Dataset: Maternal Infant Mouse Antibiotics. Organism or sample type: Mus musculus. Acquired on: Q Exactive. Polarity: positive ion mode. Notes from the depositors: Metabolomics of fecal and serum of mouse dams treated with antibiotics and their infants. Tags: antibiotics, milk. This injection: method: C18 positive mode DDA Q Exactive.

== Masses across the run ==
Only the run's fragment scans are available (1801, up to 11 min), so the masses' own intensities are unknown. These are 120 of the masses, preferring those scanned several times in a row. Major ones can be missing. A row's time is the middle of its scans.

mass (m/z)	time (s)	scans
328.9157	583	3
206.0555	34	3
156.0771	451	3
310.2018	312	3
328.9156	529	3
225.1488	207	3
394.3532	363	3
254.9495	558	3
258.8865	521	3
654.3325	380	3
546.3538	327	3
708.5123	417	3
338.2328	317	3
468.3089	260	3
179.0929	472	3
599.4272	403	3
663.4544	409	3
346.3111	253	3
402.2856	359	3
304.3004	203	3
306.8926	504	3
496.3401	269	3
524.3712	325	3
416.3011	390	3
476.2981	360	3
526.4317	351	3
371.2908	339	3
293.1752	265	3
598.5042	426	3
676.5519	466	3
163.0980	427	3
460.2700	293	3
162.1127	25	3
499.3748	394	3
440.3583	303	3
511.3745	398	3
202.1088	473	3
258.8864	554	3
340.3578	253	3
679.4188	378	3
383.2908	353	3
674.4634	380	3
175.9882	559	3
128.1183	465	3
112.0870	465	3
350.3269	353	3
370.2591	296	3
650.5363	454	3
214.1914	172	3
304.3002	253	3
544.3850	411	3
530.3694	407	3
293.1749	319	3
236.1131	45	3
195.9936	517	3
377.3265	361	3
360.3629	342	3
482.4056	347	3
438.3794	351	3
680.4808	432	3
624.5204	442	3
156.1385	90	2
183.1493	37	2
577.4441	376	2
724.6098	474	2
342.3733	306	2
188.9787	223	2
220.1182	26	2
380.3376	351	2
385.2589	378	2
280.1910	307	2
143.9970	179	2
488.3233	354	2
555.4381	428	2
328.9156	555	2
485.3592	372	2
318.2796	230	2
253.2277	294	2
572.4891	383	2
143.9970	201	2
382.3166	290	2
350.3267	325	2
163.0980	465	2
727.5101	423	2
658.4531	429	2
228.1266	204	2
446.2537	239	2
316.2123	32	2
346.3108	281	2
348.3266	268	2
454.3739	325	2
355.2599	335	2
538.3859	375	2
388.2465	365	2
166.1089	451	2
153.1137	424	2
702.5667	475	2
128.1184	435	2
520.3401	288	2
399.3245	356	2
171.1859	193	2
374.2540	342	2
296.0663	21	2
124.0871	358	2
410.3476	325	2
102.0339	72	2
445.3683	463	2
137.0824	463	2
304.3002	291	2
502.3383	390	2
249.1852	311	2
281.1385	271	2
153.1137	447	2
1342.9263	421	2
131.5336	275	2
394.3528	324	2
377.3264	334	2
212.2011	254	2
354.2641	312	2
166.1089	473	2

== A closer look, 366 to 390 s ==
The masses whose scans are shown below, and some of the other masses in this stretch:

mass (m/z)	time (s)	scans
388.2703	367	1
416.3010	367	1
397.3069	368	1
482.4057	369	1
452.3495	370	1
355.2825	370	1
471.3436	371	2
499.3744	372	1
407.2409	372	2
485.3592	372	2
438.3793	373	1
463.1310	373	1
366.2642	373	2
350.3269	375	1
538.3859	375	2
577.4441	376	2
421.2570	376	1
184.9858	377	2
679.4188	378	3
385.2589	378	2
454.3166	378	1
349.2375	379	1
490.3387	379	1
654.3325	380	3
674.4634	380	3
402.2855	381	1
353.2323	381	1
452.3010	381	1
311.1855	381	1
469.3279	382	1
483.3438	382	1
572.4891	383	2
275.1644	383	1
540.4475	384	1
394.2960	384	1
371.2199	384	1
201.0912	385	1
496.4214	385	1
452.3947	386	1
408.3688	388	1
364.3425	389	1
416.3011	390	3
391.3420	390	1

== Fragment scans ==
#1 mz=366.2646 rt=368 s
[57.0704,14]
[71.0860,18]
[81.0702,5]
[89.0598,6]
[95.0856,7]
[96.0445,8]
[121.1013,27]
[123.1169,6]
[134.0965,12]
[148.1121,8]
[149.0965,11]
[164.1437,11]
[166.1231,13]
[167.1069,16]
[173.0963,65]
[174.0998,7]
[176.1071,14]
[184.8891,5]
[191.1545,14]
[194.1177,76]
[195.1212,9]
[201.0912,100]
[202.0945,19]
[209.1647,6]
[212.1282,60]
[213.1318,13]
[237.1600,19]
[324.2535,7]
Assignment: C21H36NO4+; most likely C21H35NO4 as [M+H]+. No structure assigned.
Peak assignments:
  57.0704 C4H9+
  71.0860 C5H11+
  81.0702 C6H9+
  95.0856 C7H11+
  96.0445 C5H6NO+
  121.1013 C9H13+
  123.1169 C9H15+
  134.0965 C9H12N+
  148.1121 C10H14N+
  149.0965 C10H13O+
  164.1437 C11H18N+
  166.1231 C10H16NO+
  167.1069 C10H15O2+
  173.0963 C12H13O+
  176.1071 C11H14NO+
  194.1177 C11H16NO2+
  201.0912 C13H13O2+
  212.1282 C11H18NO3+
  324.2535 C19H34NO3+ (loss of C2H2O)

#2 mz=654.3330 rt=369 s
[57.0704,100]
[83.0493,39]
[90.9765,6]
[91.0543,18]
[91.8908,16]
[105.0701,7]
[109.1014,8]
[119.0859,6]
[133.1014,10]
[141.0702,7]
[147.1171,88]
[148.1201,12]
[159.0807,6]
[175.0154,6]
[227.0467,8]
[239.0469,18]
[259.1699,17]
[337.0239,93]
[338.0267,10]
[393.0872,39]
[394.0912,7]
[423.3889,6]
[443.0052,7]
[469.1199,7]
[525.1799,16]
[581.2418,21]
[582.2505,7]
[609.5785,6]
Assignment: C33H54NO8P2+; most likely C33H50O8P2 as [M+NH4]+. No structure assigned.
Peak assignments:
  57.0704 C4H9+
  83.0493 C5H7O+
  91.0543 C7H7+
  105.0701 C8H9+
  109.1014 C8H13+
  119.0859 C9H11+
  133.1014 C10H13+
  141.0702 C11H9+
  147.1171 C11H15+
  159.0807 C11H11O+
  175.0154 C6H8O4P+
  227.0467 C10H12O4P+
  239.0469 C11H12O4P+
  259.1699 C17H23O2+
  337.0239 C11H15O8P2+
  393.0872 C15H23O8P2+
  525.1799 C25H35O8P2+
  581.2418 C29H43O8P2+ (loss of C4H11N)
Candidates for C33H50O8P2 [M+NH4]+, with the chance of each:
  39% CC(C)(C)c1ccc(OP2(=O)OCC3(CO2)COP(=O)(Oc2ccc(C(C)(C)C)cc2C(C)(C)C)OC3)c(C(C)(C)C)c1
  61% other

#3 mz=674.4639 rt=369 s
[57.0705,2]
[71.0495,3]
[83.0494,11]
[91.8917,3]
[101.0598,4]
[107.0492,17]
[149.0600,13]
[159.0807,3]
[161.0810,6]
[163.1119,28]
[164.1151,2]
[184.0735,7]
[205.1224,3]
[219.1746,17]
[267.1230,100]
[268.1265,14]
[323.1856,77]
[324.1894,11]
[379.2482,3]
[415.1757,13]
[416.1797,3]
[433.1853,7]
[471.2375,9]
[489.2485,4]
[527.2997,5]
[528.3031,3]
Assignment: Likely CC(C)(C)c1cc(CCC(=O)OCC(CO)(CO)COC(=O)CCc2cc(C(C)(C)C)c(O)c(C(C)(C)C)c2)cc(C(C)(C)C)c1O (C39H60O8, [M+NH4]+).
Peak assignments:
  83.0494 C5H7O+
  101.0598 C5H9O2+
  107.0492 C7H7O+ hydroxybenzyl
  149.0600 C9H9O2+
  161.0810 C7H13O4+
  163.1119 C11H15O+
  219.1746 C15H23O+ (piece *Cc1cc(C(C)(C)C)c(O)c(C(C)(C)C)c1)
  267.1230 C14H19O5+
  323.1856 C18H27O5+
  433.1853 C23H29O8+
Candidates for C39H60O8 [M+NH4]+, with the chance of each:
  75% CC(C)(C)c1cc(CCC(=O)OCC(CO)(CO)COC(=O)CCc2cc(C(C)(C)C)c(O)c(C(C)(C)C)c2)cc(C(C)(C)C)c1O
  25% other

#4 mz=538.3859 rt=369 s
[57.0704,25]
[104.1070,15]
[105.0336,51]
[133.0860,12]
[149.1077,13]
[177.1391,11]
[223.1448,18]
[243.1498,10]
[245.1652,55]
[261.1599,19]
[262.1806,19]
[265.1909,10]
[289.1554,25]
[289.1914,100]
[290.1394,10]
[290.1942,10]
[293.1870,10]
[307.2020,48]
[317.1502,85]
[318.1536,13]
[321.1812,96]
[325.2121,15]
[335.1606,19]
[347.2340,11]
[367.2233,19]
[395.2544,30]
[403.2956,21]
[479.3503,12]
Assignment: Ranked ion formulas (unconfirmed): C29H52N3O6+ 0.44. Low-mass fragments fit 149.1077 C9H13N2+, 133.0860 C6H13O3+, 104.1070 C5H14NO+, 57.0704 C4H9+.

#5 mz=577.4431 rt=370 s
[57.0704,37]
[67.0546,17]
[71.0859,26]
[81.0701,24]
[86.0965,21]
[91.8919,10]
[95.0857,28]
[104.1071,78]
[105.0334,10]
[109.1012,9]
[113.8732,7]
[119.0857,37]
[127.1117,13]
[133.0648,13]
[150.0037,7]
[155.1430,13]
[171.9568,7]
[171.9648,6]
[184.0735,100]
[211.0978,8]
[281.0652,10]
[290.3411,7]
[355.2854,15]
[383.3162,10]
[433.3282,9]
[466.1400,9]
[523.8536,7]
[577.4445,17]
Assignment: Low-mass fragments fit 155.1430 C10H19O+, 127.1117 C8H15O+, 119.0857 C9H11+, 109.1012 C8H13+, 104.1071 C5H14NO+, 95.0857 C7H11+, 86.0965 C5H12N+, 81.0701 C6H9+, 71.0859 C5H11+, 67.0546 C5H7+, 57.0704 C4H9+. Possible markers: 104.1071 (choline).

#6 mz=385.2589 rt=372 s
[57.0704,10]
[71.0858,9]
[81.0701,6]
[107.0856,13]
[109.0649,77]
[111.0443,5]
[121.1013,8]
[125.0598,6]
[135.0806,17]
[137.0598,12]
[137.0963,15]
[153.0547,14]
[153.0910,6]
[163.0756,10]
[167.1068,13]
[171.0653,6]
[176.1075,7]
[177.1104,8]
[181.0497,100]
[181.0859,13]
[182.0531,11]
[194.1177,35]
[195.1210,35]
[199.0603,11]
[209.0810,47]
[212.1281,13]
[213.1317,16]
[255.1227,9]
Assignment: Tentative composition C21H37O6+.
Peak assignments:
  57.0704 C4H9+
  71.0858 C5H11+
  81.0701 C6H9+
  107.0856 C8H11+
  109.0649 C7H9O+
  111.0443 C6H7O2+
  121.1013 C9H13+
  125.0598 C7H9O2+
  135.0806 C9H11O+
  137.0598 C8H9O2+
  137.0963 C9H13O+
  153.0547 C8H9O3+
  153.0910 C9H13O2+
  163.0756 C10H11O2+
  167.1068 C10H15O2+
  171.0653 C8H11O4+
  181.0497 C9H9O4+
  181.0859 C10H13O3+
  199.0603 C9H11O5+
  209.0810 C11H13O4+
  255.1227 C13H19O5+

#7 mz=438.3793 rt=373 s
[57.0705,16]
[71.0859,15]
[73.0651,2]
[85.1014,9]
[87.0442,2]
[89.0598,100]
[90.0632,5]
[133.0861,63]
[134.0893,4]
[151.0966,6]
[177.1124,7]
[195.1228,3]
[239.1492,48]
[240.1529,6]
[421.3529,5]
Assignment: C23H52NO6+; most likely C23H48O6 as [M+NH4]+. No structure assigned.
Peak assignments:
  57.0705 C4H9+
  71.0859 C5H11+
  85.1014 C6H13+
  151.0966 C6H15O4+
  239.1492 C10H23O6+
  421.3529 C23H49O6+ (loss of NH3)
Candidates for C23H48O6 [M+NH4]+, with the chance of each:
  13% 2-[2-[2-[2-(2-tridecoxyethoxy)ethoxy]ethoxy]ethoxy]ethanol, CCCCCCCCCCCCCOCCOCCOCCOCCOCCO
  8% CCCCCCCCCCCC(C)OCCOCCOCCOCCOCCO (in silico)
  3% CCCCCCCC(CCCCC)OCCOCCOCCOCCOCCO
  76% other

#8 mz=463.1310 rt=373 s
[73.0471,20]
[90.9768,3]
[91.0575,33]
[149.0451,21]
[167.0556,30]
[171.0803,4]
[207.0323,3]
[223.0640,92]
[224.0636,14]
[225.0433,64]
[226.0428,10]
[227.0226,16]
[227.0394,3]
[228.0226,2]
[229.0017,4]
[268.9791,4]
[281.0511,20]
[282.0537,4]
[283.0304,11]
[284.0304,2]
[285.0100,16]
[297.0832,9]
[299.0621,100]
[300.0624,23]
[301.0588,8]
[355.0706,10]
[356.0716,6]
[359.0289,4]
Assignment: Level 2: C23H25F3N2O5S | [M+H-2H2O]+ | CC1CN(c2ccc(OC(F)(F)F)cc2)CC(C)N1S(=O)(=O)c1cccc2c1CC(C(=O)O)C2.
Peak assignments:
  91.0575 C4H11S+
  283.0304 C15H9NO3S+•
  299.0621 C16H9F2N2O2+
  355.0706 C19H13F2N2OS+
  359.0289 C17H9F2N2O3S+

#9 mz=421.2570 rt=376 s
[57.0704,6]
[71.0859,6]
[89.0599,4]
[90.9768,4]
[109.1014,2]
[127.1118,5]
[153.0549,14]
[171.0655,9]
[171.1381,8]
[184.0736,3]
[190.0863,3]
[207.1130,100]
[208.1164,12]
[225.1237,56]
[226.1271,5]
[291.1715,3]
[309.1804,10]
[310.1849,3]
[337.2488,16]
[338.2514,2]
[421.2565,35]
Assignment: Tentative composition C22H38NaO6+. Another ion of the same compound would help confirm this.

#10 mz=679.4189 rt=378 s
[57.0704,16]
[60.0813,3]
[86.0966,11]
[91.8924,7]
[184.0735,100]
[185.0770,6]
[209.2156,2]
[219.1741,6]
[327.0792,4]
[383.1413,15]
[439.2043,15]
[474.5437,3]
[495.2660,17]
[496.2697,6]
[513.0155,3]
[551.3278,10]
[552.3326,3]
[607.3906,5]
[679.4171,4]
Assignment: Appears at about the same time as scan 3, and the two masses fit one molecule, C39H60O8, as [M+NH4]+ there and [M+Na]+ here. From this scan alone: Low-mass fragments fit 86.0966 C5H12N+, 57.0704 C4H9+.

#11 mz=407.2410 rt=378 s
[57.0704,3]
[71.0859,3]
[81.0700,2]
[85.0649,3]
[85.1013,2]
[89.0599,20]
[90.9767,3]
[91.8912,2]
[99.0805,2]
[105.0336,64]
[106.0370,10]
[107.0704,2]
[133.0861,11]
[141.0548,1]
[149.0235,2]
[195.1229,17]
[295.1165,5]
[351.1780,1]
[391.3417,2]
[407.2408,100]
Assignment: C21H36NaO6+; most likely C21H36O6 as [M+Na]+. No structure assigned. Another ion of the same compound would help confirm this.
Peak assignments:
  57.0704 C4H9+
  71.0859 C5H11+
  85.0649 C5H9O+
  105.0336 C7H5O+
  195.1229 C8H19O5+
  295.1165 C13H20NaO6+
  407.2408 C21H36NaO6+ (precursor)

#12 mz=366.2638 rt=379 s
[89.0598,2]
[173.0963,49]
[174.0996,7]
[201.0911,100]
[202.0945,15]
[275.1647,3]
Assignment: C21H36NO4+; most likely C21H32O4 as [M+NH4]+. No structure assigned.
Peak assignments:
  173.0963 C12H13O+
  201.0911 C13H13O2+

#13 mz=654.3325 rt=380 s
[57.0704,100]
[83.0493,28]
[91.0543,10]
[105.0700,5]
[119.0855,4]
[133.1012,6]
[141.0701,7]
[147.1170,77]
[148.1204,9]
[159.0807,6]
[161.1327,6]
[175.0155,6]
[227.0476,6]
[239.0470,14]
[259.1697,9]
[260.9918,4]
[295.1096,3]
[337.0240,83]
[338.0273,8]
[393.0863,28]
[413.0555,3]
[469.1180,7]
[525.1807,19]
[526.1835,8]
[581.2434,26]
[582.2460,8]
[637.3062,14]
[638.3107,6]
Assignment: C33H54NO8P2+; most likely C33H50O8P2 as [M+NH4]+. No structure assigned.
Peak assignments:
  57.0704 C4H9+
  83.0493 C5H7O+
  91.0543 C7H7+
  105.0700 C8H9+
  119.0855 C9H11+
  133.1012 C10H13+
  141.0701 C11H9+
  147.1170 C11H15+
  159.0807 C11H11O+
  161.1327 C12H17+
  175.0155 C6H8O4P+
  227.0476 C10H12O4P+
  239.0470 C11H12O4P+
  259.1697 C17H23O2+
  260.9918 C5H11O8P2+
  337.0240 C11H15O8P2+
  393.0863 C15H23O8P2+
  469.1180 C21H27O8P2+
  525.1807 C25H35O8P2+
  581.2434 C29H43O8P2+ (loss of C4H11N)
  637.3062 C33H51O8P2+ (loss of NH3)
Candidates for C33H50O8P2 [M+NH4]+, with the chance of each:
  39% CC(C)(C)c1ccc(OP2(=O)OCC3(CO2)COP(=O)(Oc2ccc(C(C)(C)C)cc2C(C)(C)C)OC3)c(C(C)(C)C)c1
  61% other

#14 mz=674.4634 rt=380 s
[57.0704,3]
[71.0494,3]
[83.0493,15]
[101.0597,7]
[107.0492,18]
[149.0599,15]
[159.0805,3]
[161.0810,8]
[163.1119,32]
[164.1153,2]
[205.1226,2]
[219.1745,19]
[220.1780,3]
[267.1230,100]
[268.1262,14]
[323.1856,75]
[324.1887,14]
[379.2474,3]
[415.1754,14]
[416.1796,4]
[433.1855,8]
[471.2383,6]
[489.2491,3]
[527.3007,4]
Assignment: Likely CC(C)(C)c1cc(CCC(=O)OCC(CO)(CO)COC(=O)CCc2cc(C(C)(C)C)c(O)c(C(C)(C)C)c2)cc(C(C)(C)C)c1O (C39H60O8, [M+NH4]+).
Peak assignments:
  83.0493 C5H7O+
  101.0597 C5H9O2+
  107.0492 C7H7O+ hydroxybenzyl
  149.0599 C9H9O2+
  161.0810 C7H13O4+
  163.1119 C11H15O+
  219.1745 C15H23O+ (piece *Cc1cc(C(C)(C)C)c(O)c(C(C)(C)C)c1)
  267.1230 C14H19O5+
  323.1856 C18H27O5+
  433.1855 C23H29O8+
Candidates for C39H60O8 [M+NH4]+, with the chance of each:
  75% CC(C)(C)c1cc(CCC(=O)OCC(CO)(CO)COC(=O)CCc2cc(C(C)(C)C)c(O)c(C(C)(C)C)c2)cc(C(C)(C)C)c1O
  25% other

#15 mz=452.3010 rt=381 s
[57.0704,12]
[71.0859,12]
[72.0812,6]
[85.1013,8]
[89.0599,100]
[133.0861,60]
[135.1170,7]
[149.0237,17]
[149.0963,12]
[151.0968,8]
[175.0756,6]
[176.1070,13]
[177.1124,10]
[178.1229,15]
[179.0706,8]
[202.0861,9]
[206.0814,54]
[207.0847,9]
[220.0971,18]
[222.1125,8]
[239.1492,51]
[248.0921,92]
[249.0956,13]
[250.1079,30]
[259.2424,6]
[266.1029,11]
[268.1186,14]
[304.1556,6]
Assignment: Ranked ion formulas (unconfirmed): C25H42NO6+ 0.88. Under C25H42NO6+: peaks explained: 268.1186 C13H18NO5+, 266.1029 C13H16NO5+, 259.2424 C19H31+, 250.1079 C13H16NO4+, 248.0921 C13H14NO4+, 239.1492 C10H23O6+, 222.1125 C12H16NO3+, 220.0971 C12H14NO3+, 206.0814 C11H12NO3+, 202.0861 C12H12NO2+, 179.0706 C10H11O3+, 178.1229 C11H16NO+, 176.1070 C11H14NO+, 175.0756 C11H11O2+, 151.0968 C6H15O4+, 149.0963 C10H13O+, 149.0237 C8H5O3+, 135.1170 C10H15+, 85.1013 C6H13+, 72.0812 C4H10N+, 71.0859 C5H11+, 57.0704 C4H9+.

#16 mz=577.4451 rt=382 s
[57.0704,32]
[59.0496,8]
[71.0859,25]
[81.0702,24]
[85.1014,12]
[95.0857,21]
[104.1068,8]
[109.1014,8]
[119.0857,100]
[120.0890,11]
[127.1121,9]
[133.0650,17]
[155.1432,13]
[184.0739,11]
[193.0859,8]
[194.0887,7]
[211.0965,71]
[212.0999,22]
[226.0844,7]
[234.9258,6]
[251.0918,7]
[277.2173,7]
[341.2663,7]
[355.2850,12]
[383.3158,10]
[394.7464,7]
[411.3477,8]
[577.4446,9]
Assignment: Tentative composition C33H62NaO6+.
Peak assignments:
  57.0704 C4H9+
  59.0496 C3H7O+
  71.0859 C5H11+
  81.0702 C6H9+
  85.1014 C6H13+
  95.0857 C7H11+
  109.1014 C8H13+
  119.0857 C9H11+
  127.1121 C8H15O+
  133.0650 C9H9O+
  155.1432 C10H19O+
  193.0859 C11H13O3+
  211.0965 C11H15O4+
  277.2173 C18H29O2+
  341.2663 C18H38NaO4+
  355.2850 C21H39O4+
  383.3158 C23H43O4+
  411.3477 C25H47O4+
  577.4446 C33H62NaO6+ (precursor)

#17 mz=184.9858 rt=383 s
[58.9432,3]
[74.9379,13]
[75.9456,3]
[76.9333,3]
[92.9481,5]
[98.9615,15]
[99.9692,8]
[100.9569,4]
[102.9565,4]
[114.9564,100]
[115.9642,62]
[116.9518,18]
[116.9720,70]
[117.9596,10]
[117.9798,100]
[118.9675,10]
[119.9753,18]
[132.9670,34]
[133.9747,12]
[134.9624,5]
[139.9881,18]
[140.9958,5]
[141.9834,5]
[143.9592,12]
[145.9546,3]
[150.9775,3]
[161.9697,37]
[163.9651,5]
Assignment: Reads as inorganic or metal-containing ion.

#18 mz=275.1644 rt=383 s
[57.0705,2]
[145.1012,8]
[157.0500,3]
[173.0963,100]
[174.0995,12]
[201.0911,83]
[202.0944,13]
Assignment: C17H23O3+; most likely C17H22O3 as [M+H]+. No structure assigned.
Peak assignments:
  145.1012 C11H13+
  173.0963 C12H13O+
  201.0911 C13H13O2+ (loss of C4H10O)

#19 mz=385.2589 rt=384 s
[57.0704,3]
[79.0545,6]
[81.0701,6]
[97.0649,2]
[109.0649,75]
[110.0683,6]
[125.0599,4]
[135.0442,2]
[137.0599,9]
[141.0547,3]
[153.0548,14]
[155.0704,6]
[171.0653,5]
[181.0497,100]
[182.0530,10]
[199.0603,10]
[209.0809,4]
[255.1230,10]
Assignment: C21H37O6+; most likely C21H36O6 as [M+H]+. No structure assigned.
Peak assignments:
  79.0545 C6H7+
  81.0701 C6H9+
  109.0649 C7H9O+
  137.0599 C8H9O2+
  153.0548 C8H9O3+
  155.0704 C8H11O3+
  171.0653 C8H11O4+
  181.0497 C9H9O4+
  199.0603 C9H11O5+
  209.0809 C11H13O4+
  255.1230 C13H19O5+
Candidates for C21H36O6 [M+H]+, with the chance of each:
  22% tributyl cyclohexane-1,2,3-tricarboxylate, CCCCOC(=O)C1CCCC(C(=O)OCCCC)C1C(=O)OCCCC
  15% tributyl cyclohexane-1,2,4-tricarboxylate, CCCCOC(=O)C1CCC(C(=O)OCCCC)C(C(=O)OCCCC)C1
  9% tris(2-methylpropyl) cyclohexane-1,2,3-tricarboxylate, CC(C)COC(=O)C1CCCC(C(=O)OCC(C)C)C1C(=O)OCC(C)C
  6% tributyl cyclohexane-1,3,5-tricarboxylate, CCCCOC(=O)C1CC(C(=O)OCCCC)CC(C(=O)OCCCC)C1
  6% tris(2-methylpropyl) cyclohexane-1,2,4-tricarboxylate, CC(C)COC(=O)C1CCC(C(=O)OCC(C)C)C(C(=O)OCC(C)C)C1
  42% other

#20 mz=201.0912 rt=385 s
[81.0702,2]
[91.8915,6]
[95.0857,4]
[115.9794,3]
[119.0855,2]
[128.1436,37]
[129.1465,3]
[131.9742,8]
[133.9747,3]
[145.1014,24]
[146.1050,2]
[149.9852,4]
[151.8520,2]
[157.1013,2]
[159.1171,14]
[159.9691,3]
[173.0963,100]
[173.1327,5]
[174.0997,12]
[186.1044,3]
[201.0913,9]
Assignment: Tentative composition C13H13O2+. This spectrum alone may not be enough to confirm it.
Peak assignments:
  145.1014 C11H13+ (loss of C2O2)
  173.0963 C12H13O+ (loss of CO)
  201.0913 C13H13O2+ (precursor)

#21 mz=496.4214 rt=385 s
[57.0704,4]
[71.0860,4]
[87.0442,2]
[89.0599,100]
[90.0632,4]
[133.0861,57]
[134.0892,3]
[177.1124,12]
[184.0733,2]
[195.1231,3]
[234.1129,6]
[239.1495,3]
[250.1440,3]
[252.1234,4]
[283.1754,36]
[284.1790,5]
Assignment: C26H58NO7+; most likely C26H54O7 as [M+NH4]+. No structure assigned. Class: Organooxygen compounds.
Peak assignments:
  283.1754 C12H27O7+

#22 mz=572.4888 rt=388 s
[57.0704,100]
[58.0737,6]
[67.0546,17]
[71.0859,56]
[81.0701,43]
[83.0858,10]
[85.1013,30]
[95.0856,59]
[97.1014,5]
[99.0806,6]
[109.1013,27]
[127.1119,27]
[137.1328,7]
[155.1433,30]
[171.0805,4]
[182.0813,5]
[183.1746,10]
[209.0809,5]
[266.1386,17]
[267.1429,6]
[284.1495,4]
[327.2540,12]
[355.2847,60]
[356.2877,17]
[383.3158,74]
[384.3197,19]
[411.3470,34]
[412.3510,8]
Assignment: Lipid: TG 30:0 (C33H62O6, [M+NH4]+).
Peak assignments:
  57.0704 C4H9+
  67.0546 C5H7+
  71.0859 C5H11+
  81.0701 C6H9+
  83.0858 C6H11+
  85.1013 C6H13+
  95.0856 C7H11+
  97.1014 C7H13+
  99.0806 C6H11O+
  109.1013 C8H13+
  127.1119 C8H15O+
  137.1328 C10H17+
  155.1433 C10H19O+
  182.0813 C9H12NO3+
  183.1746 C12H23O+
  209.0809 C11H13O4+
  327.2540 C19H35O4+
  355.2847 C21H39O4+
  383.3158 C23H43O4+
  411.3470 C25H47O4+

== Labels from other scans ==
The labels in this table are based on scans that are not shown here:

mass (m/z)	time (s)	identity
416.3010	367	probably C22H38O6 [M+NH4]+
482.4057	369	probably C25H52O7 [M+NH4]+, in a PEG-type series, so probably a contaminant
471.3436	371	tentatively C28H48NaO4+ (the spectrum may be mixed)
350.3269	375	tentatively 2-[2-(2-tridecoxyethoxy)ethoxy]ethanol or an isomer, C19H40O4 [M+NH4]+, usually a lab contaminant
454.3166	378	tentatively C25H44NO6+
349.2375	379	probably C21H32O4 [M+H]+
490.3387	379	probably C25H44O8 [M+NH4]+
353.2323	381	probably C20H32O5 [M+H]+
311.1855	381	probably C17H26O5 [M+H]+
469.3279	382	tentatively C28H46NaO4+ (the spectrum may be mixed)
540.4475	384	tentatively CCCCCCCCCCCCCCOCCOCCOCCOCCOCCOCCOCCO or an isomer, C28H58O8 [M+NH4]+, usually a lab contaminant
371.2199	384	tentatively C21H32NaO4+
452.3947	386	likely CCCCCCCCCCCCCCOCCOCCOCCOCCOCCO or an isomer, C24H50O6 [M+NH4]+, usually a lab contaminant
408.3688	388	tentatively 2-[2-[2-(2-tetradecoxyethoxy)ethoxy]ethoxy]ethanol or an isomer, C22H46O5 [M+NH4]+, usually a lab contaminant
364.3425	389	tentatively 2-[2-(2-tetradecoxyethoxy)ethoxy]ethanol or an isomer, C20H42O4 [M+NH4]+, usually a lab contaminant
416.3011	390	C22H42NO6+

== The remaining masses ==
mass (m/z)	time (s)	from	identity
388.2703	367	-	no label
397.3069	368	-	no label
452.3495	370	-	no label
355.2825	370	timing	probably [M+Na]+ of the molecule that gives 350.3269 (tentatively 2-[2-(2-tridecoxyethoxy)ethoxy]ethanol or an isomer), usually a lab contaminant
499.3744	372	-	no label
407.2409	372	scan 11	probably C21H36O6 [M+Na]+
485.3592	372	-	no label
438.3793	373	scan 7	probably C23H48O6 [M+NH4]+, in a PEG-type series, so probably a contaminant
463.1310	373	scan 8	putatively CC1CN(c2ccc(OC(F)(F)F)cc2)CC(C)N1S(=O)(=O)c1cccc2c1CC(C(=O)O)C2, C23H25F3N2O5S [M+H-2H2O]+
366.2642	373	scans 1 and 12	probably C21H35NO4 [M+H]+
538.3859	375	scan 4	no label
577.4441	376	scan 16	tentatively C33H62NaO6+
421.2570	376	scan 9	tentatively C22H38NaO6+
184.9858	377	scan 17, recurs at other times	probably an inorganic or metal-containing ion (perhaps background, or a peak's tail)
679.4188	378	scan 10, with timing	probably [M+Na]+ of the molecule that gives 674.4634 (C39H60O8), usually a lab contaminant
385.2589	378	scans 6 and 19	probably C21H36O6 [M+H]+
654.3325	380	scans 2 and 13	probably C33H50O8P2 [M+NH4]+
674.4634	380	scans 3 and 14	likely CC(C)(C)c1cc(CCC(=O)OCC(CO)(CO)COC(=O)CCc2cc(C(C)(C)C)c(O)c(C(C)(C)C)c2)cc(C(C)(C)C)c1O, C39H60O8 [M+NH4]+, usually a lab contaminant
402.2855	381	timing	probably [M+NH4]+ of the molecule that gives 385.2589 (C21H36O6)
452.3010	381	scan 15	no label
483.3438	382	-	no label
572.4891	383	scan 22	TG 30:0, C33H62O6 [M+NH4]+
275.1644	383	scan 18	probably C17H22O3 [M+H]+
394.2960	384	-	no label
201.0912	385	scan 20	tentatively C13H13O2+
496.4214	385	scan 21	probably C26H54O7 [M+NH4]+, in a PEG-type series, so probably a contaminant
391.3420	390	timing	probably [M+H]+ of the molecule that gives 408.3688 (C22H46O5), usually a lab contaminant

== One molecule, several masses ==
- At 375 s, 2 masses probably come from one molecule, tentatively 2-[2-(2-tridecoxyethoxy)ethoxy]ethanol or an isomer (C19H40O4), usually a lab contaminant: 350.3269 [M+NH4]+ and 355.2825 [M+Na]+.
- At 378 s, 2 masses probably come from one molecule, C21H36O6: 385.2589 [M+H]+ and 402.2855 [M+NH4]+.
- At 380 s, 2 masses probably come from one molecule, likely CC(C)(C)c1cc(CCC(=O)OCC(CO)(CO)COC(=O)CCc2cc(C(C)(C)C)c(O)c(C(C)(C)C)c2)cc(C(C)(C)C)c1O (C39H60O8), usually a lab contaminant: 674.4634 [M+NH4]+ and 679.4188 [M+Na]+.
- At 388 s, 2 masses probably come from one molecule, tentatively 2-[2-[2-(2-tetradecoxyethoxy)ethoxy]ethoxy]ethanol or an isomer (C22H46O5), usually a lab contaminant: 408.3688 [M+NH4]+ and 391.3420 [M+H]+.